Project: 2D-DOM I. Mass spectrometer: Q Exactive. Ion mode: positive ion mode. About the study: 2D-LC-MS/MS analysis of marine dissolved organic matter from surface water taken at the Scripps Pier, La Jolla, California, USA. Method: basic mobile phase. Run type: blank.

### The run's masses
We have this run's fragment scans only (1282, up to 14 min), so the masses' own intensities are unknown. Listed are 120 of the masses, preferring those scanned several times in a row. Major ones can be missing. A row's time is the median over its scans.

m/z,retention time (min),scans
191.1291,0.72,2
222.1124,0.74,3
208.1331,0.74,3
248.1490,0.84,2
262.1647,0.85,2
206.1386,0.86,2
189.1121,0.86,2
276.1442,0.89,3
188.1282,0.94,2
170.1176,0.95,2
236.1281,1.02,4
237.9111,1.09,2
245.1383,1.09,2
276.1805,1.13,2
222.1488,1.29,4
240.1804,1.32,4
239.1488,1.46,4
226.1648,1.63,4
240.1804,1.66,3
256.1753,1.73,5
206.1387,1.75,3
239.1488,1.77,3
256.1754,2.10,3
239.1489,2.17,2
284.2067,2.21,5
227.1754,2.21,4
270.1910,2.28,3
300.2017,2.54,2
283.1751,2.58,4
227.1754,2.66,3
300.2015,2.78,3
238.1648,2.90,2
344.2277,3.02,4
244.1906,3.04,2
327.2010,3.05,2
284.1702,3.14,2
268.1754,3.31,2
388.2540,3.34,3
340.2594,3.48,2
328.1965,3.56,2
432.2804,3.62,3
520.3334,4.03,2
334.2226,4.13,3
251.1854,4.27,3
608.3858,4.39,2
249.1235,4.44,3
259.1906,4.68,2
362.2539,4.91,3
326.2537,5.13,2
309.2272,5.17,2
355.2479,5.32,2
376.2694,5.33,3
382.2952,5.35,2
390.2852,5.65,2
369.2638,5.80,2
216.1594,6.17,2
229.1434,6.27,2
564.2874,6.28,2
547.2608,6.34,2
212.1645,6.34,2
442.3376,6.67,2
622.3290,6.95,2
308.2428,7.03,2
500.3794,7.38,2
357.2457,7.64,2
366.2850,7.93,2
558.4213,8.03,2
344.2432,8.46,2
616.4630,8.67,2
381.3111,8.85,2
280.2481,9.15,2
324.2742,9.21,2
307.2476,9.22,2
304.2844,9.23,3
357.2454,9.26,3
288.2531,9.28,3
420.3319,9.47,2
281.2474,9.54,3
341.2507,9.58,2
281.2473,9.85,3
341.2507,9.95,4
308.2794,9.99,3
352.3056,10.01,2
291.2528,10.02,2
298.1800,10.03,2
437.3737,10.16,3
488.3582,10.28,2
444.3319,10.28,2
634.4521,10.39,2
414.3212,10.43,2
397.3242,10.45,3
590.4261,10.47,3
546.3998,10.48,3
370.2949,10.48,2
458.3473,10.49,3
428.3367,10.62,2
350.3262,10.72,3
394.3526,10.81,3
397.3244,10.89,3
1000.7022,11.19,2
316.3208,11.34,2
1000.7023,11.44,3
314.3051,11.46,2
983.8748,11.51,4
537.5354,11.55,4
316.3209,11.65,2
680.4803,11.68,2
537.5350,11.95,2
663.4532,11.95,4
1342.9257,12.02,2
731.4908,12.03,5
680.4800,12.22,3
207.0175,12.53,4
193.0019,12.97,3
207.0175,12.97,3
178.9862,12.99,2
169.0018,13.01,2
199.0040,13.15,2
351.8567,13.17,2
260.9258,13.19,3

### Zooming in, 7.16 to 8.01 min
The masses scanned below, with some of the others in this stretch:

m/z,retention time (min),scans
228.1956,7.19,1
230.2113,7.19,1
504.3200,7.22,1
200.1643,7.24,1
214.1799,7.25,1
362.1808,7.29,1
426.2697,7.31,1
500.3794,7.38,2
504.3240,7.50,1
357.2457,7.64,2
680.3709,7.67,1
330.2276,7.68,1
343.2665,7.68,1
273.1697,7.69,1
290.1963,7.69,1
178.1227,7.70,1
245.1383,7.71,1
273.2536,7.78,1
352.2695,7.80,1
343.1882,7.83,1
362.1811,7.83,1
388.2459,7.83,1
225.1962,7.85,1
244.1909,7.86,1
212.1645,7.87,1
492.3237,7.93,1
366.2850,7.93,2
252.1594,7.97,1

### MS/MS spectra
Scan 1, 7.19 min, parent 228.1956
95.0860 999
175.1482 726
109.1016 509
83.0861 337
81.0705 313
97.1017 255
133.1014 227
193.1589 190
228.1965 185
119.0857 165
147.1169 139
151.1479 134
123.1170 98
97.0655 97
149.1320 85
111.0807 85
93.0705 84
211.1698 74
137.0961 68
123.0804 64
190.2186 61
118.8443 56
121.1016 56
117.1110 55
The ion is C13H26NO2+. Estimated probability 1.00. Class: Fatty Acyls.
Fragment ions: 228.1965 precursor; 211.1698 C13H23O2+ (NH3 lost); 193.1589 C13H21O+ (H2O + NH3 lost); 175.1482 C13H19+ (2 H2O + NH3 lost); 151.1479 C11H19+ (C2H7NO2 lost); 149.1320 C11H17+; 147.1169 C11H15+; 133.1014 C10H13+; 123.1170 C9H15+; 123.0804 C8H11O+; 121.1016 C9H13+; 119.0857 C9H11+; 111.0807 C7H11O+; 109.1016 C8H13+; 97.1017 C7H13+; 97.0655 C6H9O+; 95.0860 C7H11+; 93.0705 C7H9+; 83.0861 C6H11+; 81.0705 C6H9+

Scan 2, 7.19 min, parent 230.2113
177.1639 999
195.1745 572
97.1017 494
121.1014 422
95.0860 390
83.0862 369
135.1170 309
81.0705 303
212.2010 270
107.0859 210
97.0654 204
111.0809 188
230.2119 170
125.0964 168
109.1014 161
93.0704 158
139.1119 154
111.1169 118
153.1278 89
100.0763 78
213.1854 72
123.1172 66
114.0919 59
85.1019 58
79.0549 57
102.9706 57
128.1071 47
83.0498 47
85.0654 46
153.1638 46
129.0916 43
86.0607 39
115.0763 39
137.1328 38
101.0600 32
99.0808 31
The ion is C13H28NO2+. Estimated probability 0.99. Class: Fatty Acyls.
Fragment ions: 230.2119 precursor; 213.1854 C13H25O2+ (NH3 lost); 212.2010 C13H26NO+ (H2O lost); 195.1745 C13H23O+ (H2O + NH3 lost); 177.1639 C13H21+ (2 H2O + NH3 lost); 153.1638 C11H21+ (C2H7NO2 lost); 153.1278 C10H17O+; 135.1170 C10H15+; 129.0916 C7H13O2+; 128.1071 C7H14NO+; 125.0964 C8H13O+; 123.1172 C9H15+; 121.1014 C9H13+; 114.0919 C6H12NO+; 111.1169 C8H15+; 111.0809 C7H11O+; 109.1014 C8H13+; 107.0859 C8H11+; 100.0763 C5H10NO+; 97.1017 C7H13+; 97.0654 C6H9O+; 95.0860 C7H11+; 93.0704 C7H9+; 85.1019 C6H13+; 85.0654 C5H9O+; 83.0862 C6H11+; 83.0498 C5H7O+; 81.0705 C6H9+; 79.0549 C6H7+

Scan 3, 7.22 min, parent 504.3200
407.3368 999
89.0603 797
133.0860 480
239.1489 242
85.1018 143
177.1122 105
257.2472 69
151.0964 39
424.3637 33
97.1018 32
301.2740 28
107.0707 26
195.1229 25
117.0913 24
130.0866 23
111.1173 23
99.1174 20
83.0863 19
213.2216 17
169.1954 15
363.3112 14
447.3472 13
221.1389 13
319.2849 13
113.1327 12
[M+NH4]+ of C22H46O9S; probably C12-alkyl-5-ethoxy-sulfate, CCCCCCCCCCCCOCCOCCOCCOCCOCCOS(=O)(=O)O or a near isomer. Estimated probability 0.74. Class: Organic sulfuric acids and derivatives.
Fragment ions: 407.3368 C22H47O6+ (H3NO3S lost); 257.2472 C16H33O2+; 239.1489 C10H23O6+; 177.1122 C8H17O4+; 133.0860 C6H13O3+; 89.0603 C4H9O2+; 85.1018 C6H13+

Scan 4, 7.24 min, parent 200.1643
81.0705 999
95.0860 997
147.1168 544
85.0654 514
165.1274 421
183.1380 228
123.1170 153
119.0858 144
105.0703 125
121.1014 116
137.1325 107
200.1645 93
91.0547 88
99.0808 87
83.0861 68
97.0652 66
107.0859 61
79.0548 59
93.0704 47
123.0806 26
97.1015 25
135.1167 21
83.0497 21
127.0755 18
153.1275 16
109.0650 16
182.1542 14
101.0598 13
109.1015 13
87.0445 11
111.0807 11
The ion is C11H22NO2+. Estimated probability 0.96.
Fragment ions: 200.1645 precursor; 183.1380 C11H19O2+ (NH3 lost); 165.1274 C11H17O+ (H2O + NH3 lost); 147.1168 C11H15+ (2 H2O + NH3 lost); 137.1325 C10H17+ (CH5NO2 lost); 123.1170 C9H15+ (C2H7NO2 lost); 121.1014 C9H13+; 119.0858 C9H11+; 107.0859 C8H11+; 105.0703 C8H9+; 99.0808 C6H11O+; 97.0652 C6H9O+; 95.0860 C7H11+; 93.0704 C7H9+; 91.0547 C7H7+; 85.0654 C5H9O+; 83.0861 C6H11+; 81.0705 C6H9+; 79.0548 C6H7+

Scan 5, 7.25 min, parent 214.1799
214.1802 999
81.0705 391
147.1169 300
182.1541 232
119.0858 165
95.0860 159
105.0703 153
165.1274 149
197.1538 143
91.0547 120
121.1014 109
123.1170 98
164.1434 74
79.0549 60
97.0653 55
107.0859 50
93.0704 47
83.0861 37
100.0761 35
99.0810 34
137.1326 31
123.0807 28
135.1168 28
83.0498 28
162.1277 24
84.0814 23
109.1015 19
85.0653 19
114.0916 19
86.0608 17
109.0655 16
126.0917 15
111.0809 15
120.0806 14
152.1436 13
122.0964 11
The ion is C12H24NO2+. Estimated probability 1.00.
Fragment ions: 214.1802 precursor; 197.1538 C12H21O2+ (NH3 lost); 182.1541 C11H20NO+ (CH4O lost); 165.1274 C11H17O+; 164.1434 C11H18N+; 162.1277 C11H16N+; 147.1169 C11H15+; 137.1326 C10H17+ (C2H7NO2 lost); 135.1168 C10H15+; 123.1170 C9H15+ (C3H9NO2 lost); 121.1014 C9H13+; 119.0858 C9H11+; 114.0916 C6H12NO+; 109.1015 C8H13+; 109.0655 C7H9O+; 107.0859 C8H11+; 105.0703 C8H9+; 100.0761 C5H10NO+; 99.0810 C6H11O+; 97.0653 C6H9O+; 95.0860 C7H11+; 93.0704 C7H9+; 91.0547 C7H7+; 86.0608 C4H8NO+; 85.0653 C5H9O+; 84.0814 C5H10N+; 83.0861 C6H11+; 83.0498 C5H7O+; 81.0705 C6H9+; 79.0549 C6H7+

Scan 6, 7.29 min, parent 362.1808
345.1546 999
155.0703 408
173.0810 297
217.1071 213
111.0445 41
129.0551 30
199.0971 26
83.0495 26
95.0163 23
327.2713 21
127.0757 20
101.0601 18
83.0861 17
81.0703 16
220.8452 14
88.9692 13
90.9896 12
Tentatively 1,4,11,14-tetraoxacycloicosane-5,10,15,20-tetrone, O=C1CCCCC(=O)OCCOC(=O)CCCCC(=O)OCCO1 (C16H24O8, [M+NH4]+). Estimated probability 0.54. Class: Carboxylic acids and derivatives.
Fragment ions: 345.1546 C16H25O8+ (NH3 lost); 217.1071 C10H17O5+; 173.0810 C8H13O4+; 155.0703 C8H11O3+; 111.0445 C6H7O2+
Candidates for C16H24O8 [M+NH4]+, with the chance of each: 0.54 1,4,11,14-tetraoxacycloicosane-5,10,15,20-tetrone, O=C1CCCCC(=O)OCCOC(=O)CCCCC(=O)OCCO1; 0.03 1,6,11,16-tetraoxacycloicosane-2,5,12,15-tetrone, O=C1CCC(=O)OCCCCOC(=O)CCC(=O)OCCCCO1; 0.43 not listed

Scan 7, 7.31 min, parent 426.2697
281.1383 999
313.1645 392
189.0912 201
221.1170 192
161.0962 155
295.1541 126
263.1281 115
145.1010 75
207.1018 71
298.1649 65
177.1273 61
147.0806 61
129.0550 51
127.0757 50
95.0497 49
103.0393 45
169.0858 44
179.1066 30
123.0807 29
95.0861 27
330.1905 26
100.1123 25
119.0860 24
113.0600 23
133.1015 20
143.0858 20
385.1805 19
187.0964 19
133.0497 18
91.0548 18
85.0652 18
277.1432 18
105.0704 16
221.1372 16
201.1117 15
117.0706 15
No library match. Ranked ion formulas (unconfirmed): C19H40NO9+ 0.32. By mass alone: 161.0962 C11H13O+, 129.0550 C6H9O3+, 127.0757 C7H11O2+.

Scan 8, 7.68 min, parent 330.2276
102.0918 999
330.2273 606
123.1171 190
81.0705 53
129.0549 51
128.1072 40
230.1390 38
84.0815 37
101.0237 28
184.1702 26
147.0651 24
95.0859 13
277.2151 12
C17H32NO5+; most likely C17H31NO5 as [M+H]+. No structure assigned. Estimated probability 0.90. Class: Fatty Acyls.
Fragment ions: 330.2273 precursor; 129.0549 C6H9O3+; 128.1072 C7H14NO+; 123.1171 C9H15+; 102.0918 C5H12NO+; 81.0705 C6H9+
Candidates for C17H31NO5 [M+H]+, with the chance of each: 0.20 CCOC(=O)CCC(=O)OC1CC(C)(C)N(CCO)C(C)(C)C1 (in silico); 0.03 CCOC(=O)CCC(=O)OC(C)N1C(C)(C)CC(O)CC1(C)C; 0.77 not listed

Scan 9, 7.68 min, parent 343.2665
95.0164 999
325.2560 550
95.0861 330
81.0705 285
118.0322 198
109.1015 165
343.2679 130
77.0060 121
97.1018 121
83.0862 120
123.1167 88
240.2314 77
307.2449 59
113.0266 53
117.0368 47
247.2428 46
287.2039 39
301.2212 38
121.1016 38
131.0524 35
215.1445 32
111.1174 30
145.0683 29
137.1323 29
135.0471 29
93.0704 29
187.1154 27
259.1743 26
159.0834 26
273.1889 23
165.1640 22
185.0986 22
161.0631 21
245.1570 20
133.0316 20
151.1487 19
C20H39O2S+; most likely C20H38O2S as [M+H]+. No structure assigned. Estimated probability 0.75.
Fragment ions: 343.2679 precursor; 325.2560 C20H37OS+ (H2O lost); 247.2428 C18H31+; 123.1167 C9H15+; 117.0368 C5H9OS+; 109.1015 C8H13+; 97.1018 C7H13+; 95.0861 C7H11+; 95.0164 C2H7O2S+; 83.0862 C6H11+; 81.0705 C6H9+; 77.0060 C2H5OS+
Candidates for C20H38O2S [M+H]+, with the chance of each: 0.18 CCCCCC=CCC=CCCCCCCCCS(=O)CCO (in silico); 0.82 not listed

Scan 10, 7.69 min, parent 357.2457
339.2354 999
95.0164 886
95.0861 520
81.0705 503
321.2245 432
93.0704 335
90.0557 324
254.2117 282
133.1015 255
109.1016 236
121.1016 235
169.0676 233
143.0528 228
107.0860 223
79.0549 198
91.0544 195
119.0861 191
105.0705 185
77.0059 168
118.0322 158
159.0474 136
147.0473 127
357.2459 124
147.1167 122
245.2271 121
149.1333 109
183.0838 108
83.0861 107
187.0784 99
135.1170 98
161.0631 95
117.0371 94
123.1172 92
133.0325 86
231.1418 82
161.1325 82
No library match. No formula scored well. Precursor loses H2O to 339.2354, 2 H2O to 321.2245. By mass alone: 149.1333 C11H17+, 135.1170 C10H15+, 133.1015 C10H13+, 123.1172 C9H15+, 121.1016 C9H13+, 119.0861 C9H11+, 109.1016 C8H13+, 107.0860 C8H11+, 105.0705 C8H9+, 95.0861 C7H11+, 93.0704 C7H9+, 91.0544 C7H7+, 90.0557 C3H8NO2+, 83.0861 C6H11+, 81.0705 C6H9+, 79.0549 C6H7+.

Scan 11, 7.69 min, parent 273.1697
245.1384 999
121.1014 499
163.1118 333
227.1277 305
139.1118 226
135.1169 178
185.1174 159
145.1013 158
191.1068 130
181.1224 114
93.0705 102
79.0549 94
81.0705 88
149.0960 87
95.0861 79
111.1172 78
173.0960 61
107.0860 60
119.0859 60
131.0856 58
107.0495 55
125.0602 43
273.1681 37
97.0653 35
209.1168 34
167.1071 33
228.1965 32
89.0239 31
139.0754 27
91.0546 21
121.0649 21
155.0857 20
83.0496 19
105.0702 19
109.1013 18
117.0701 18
C14H25O5+; most likely C14H24O5 as [M+H]+. No structure assigned. Estimated probability 0.98.
Fragment ions: 273.1681 precursor; 245.1384 C12H21O5+ (C2H4 lost); 227.1277 C12H19O4+ (C2H6O lost); 191.1068 C12H15O2+; 185.1174 C10H17O3+ (C4H8O2 lost); 181.1224 C11H17O2+ (C3H8O3 lost); 173.0960 C12H13O+; 163.1118 C11H15O+; 149.0960 C10H13O+; 145.1013 C11H13+; 139.1118 C9H15O+; 135.1169 C10H15+; 131.0856 C10H11+; 125.0602 C7H9O2+; 121.1014 C9H13+; 119.0859 C9H11+; 111.1172 C8H15+; 107.0860 C8H11+; 107.0495 C7H7O+; 95.0861 C7H11+; 93.0705 C7H9+; 81.0705 C6H9+; 79.0549 C6H7+

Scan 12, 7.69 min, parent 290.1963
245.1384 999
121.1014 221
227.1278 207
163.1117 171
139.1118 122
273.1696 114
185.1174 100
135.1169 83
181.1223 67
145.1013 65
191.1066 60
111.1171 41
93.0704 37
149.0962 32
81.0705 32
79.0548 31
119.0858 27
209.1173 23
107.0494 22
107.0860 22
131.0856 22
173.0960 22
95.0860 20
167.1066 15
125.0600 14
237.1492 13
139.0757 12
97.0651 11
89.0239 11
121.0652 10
Comes out with scan 11, and together they fit one molecule, C14H24O5, as [M+H]+ there and [M+NH4]+ here. That would make the ion C14H28NO5+.
Fragment ions: 273.1696 C14H25O5+ (NH3 lost); 245.1384 C12H21O5+ (C2H7N lost); 227.1278 C12H19O4+; 191.1066 C12H15O2+; 185.1174 C10H17O3+; 181.1223 C11H17O2+; 163.1117 C11H15O+; 145.1013 C11H13+; 139.1118 C9H15O+; 135.1169 C10H15+; 121.1014 C9H13+; 111.1171 C8H15+

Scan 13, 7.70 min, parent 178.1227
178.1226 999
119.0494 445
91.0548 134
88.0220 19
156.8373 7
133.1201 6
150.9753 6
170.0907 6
The ion is C11H16NO+. Estimated probability 1.00.
Fragment ions: 178.1226 precursor; 119.0494 C8H7O+ (C3H9N lost); 91.0548 C7H7+ (C4H9NO lost)
Candidates for C11H16NO [M]+, with the chance of each: 0.12 [(E)-2-(4-hydroxyphenyl)ethenyl]-trimethylazanium, C[N+](C)(C)C=Cc1ccc(O)cc1; 0.10 trimethyl(phenacyl)azanium, C[N+](C)(C)CC(=O)c1ccccc1; 0.06 trimethyl-(4-methylbenzoyl)azanium, Cc1ccc(C(=O)[N+](C)(C)C)cc1; 0.05 (2-formylphenyl)methyl-trimethylazanium, C[N+](C)(C)Cc1ccccc1C=O; 0.67 not listed

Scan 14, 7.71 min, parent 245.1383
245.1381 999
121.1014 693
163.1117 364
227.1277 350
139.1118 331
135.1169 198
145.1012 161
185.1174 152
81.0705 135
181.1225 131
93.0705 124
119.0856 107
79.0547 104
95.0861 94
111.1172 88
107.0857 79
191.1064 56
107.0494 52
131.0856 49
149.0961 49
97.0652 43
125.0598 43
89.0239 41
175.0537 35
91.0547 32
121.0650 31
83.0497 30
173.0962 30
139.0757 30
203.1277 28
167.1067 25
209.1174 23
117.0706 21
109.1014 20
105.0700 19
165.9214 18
The ion is C12H21O5+. Estimated probability 1.00.
Fragment ions: 245.1381 precursor; 227.1277 C12H19O4+ (H2O lost); 203.1277 C10H19O4+ (C2H2O lost); 191.1064 C12H15O2+ (3 H2O lost); 185.1174 C10H17O3+ (C2H4O2 lost); 181.1225 C11H17O2+ (CH2O2 + H2O lost); 173.0962 C12H13O+; 163.1117 C11H15O+; 149.0961 C10H13O+; 145.1012 C11H13+; 139.1118 C9H15O+; 139.0757 C8H11O2+; 135.1169 C10H15+; 131.0856 C10H11+; 125.0598 C7H9O2+; 121.1014 C9H13+; 121.0650 C8H9O+; 119.0856 C9H11+; 111.1172 C8H15+; 107.0857 C8H11+; 107.0494 C7H7O+; 97.0652 C6H9O+; 95.0861 C7H11+; 93.0705 C7H9+; 91.0547 C7H7+; 89.0239 C3H5O3+; 83.0497 C5H7O+; 81.0705 C6H9+; 79.0547 C6H7+

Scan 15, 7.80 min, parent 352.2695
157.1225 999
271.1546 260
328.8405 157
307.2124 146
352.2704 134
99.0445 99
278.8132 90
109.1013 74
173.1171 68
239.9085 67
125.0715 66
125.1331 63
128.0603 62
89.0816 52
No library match. Ranked ion formulas (unconfirmed): C17H38NO6+ 0.65. Assuming C17H38NO6+: assigned ions: 307.2124 C15H31O6+, 173.1171 C9H17O3+, 157.1225 C9H17O2+, 125.1331 C9H17+, 109.1013 C8H13+, 99.0445 C5H7O2+. Precursor loses C2H7N to 307.2124.

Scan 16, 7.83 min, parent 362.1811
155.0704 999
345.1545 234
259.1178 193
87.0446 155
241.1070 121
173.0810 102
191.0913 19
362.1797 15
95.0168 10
Tentatively CC1CC(=O)OC(C)CC(=O)OC(C)CC(=O)OC(C)CC(=O)O1 (C16H24O8, [M+NH4]+). Estimated probability 0.60.
Fragment ions: 362.1797 precursor; 345.1545 C16H25O8+ (NH3 lost); 259.1178 C12H19O6+; 241.1070 C12H17O5+; 173.0810 C8H13O4+; 155.0704 C8H11O3+; 87.0446 C4H7O2+
Candidates for C16H24O8 [M+NH4]+, with the chance of each: 0.60 CC1CC(=O)OC(C)CC(=O)OC(C)CC(=O)OC(C)CC(=O)O1; 0.40 not listed

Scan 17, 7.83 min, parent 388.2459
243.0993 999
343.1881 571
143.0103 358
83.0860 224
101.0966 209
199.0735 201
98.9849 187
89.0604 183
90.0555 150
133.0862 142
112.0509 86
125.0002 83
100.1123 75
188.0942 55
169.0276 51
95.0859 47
C16H39NO7P+; most likely C16H35O7P as [M+NH4]+. No structure assigned. Estimated probability 0.82. Class: Organic phosphoric acids and derivatives.
Fragment ions: 343.1881 C14H32O7P+ (C2H7N lost); 243.0993 C8H20O6P+; 199.0735 C6H16O5P+; 143.0103 C2H8O5P+; 133.0862 C6H13O3+; 125.0002 C2H6O4P+; 101.0966 C6H13O+; 98.9849 H4O4P+; 95.0859 C7H11+; 89.0604 C4H9O2+; 83.0860 C6H11+
Candidates for C16H35O7P [M+NH4]+, with the chance of each: 0.10 CCCCOCCOP(=O)(OCCOCC)OCCOCCCC (in silico); 0.90 not listed

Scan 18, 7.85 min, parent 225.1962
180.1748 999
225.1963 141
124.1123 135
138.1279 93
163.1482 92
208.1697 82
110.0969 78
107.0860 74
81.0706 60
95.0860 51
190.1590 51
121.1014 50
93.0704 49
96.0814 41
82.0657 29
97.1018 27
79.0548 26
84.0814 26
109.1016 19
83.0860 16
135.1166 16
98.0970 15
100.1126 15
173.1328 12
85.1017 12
C13H25N2O+; most likely C13H24N2O as [M+H]+. No structure assigned. Estimated probability 0.73.
Fragment ions: 225.1963 precursor; 208.1697 C13H22NO+ (NH3 lost); 190.1590 C13H20N+ (H2O + NH3 lost); 180.1748 C12H22N+ (CH3NO lost); 163.1482 C12H19+ (CH6N2O lost); 138.1279 C9H16N+ (C4H9NO lost); 124.1123 C8H14N+; 121.1014 C9H13+; 110.0969 C7H12N+; 107.0860 C8H11+; 96.0814 C6H10N+; 95.0860 C7H11+; 93.0704 C7H9+; 81.0706 C6H9+

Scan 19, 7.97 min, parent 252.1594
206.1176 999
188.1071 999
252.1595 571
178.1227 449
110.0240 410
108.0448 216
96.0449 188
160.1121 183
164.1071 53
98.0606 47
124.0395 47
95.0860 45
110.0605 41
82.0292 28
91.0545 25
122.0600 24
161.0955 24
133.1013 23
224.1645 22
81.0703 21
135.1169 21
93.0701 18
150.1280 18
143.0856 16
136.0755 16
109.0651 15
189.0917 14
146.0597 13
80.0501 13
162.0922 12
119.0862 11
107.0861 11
C14H22NO3+; most likely C14H21NO3 as [M+H]+. No structure assigned. Estimated probability 0.80.
Fragment ions: 252.1595 precursor; 206.1176 C12H16NO2+ (C2H6O lost); 188.1071 C12H14NO+; 178.1227 C11H16NO+ (C3H6O2 lost); 164.1071 C10H14NO+ (C4H8O2 lost); 160.1121 C11H14N+ (C3H8O3 lost); 124.0395 C6H6NO2+; 110.0605 C6H8NO+; 110.0240 C5H4NO2+; 108.0448 C6H6NO+; 98.0606 C5H8NO+; 96.0449 C5H6NO+; 95.0860 C7H11+

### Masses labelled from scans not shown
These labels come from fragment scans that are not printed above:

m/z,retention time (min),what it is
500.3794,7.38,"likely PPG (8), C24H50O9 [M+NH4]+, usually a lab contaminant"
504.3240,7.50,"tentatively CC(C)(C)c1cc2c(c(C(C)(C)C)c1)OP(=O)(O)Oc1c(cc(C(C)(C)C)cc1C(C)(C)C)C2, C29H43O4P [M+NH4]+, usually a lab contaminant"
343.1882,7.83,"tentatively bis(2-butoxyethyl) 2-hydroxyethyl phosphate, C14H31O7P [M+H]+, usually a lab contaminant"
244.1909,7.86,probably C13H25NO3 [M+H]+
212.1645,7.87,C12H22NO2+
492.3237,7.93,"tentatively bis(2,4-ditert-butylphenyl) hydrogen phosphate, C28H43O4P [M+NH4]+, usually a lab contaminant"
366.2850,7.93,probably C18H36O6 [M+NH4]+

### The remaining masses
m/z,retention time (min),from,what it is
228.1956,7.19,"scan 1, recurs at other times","C13H26NO2+ (perhaps background, or a peak's tail)"
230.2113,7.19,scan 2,C13H28NO2+
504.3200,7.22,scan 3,"likely C12-alkyl-5-ethoxy-sulfate or an isomer, C22H46O9S [M+NH4]+, usually a lab contaminant"
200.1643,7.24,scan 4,C11H22NO2+
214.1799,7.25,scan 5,C12H24NO2+
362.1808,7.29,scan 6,"tentatively 1,4,11,14-tetraoxacycloicosane-5,10,15,20-tetrone, C16H24O8 [M+NH4]+, usually a lab contaminant"
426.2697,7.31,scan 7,unknown
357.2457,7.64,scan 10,unknown
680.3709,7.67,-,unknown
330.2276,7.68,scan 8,probably C17H31NO5 [M+H]+
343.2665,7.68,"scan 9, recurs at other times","probably C20H38O2S [M+H]+ (perhaps background, or a peak's tail)"
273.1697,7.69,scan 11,probably C14H24O5 [M+H]+
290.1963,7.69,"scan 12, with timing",probably [M+NH4]+ of the molecule that gives 273.1697 (C14H24O5)
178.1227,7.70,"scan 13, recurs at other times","C11H16NO+ (perhaps background, or a peak's tail)"
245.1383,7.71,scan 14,C12H21O5+
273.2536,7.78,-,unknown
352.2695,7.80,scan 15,unknown
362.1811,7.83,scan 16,"tentatively CC1CC(=O)OC(C)CC(=O)OC(C)CC(=O)OC(C)CC(=O)O1, C16H24O8 [M+NH4]+"
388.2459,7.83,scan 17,probably C16H35O7P [M+NH4]+
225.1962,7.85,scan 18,probably C13H24N2O [M+H]+
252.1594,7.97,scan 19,probably C14H21NO3 [M+H]+

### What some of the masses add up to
- At 7.69 min, 2 masses probably come from one molecule, C14H24O5: 273.1697 [M+H]+ and 290.1963 [M+NH4]+.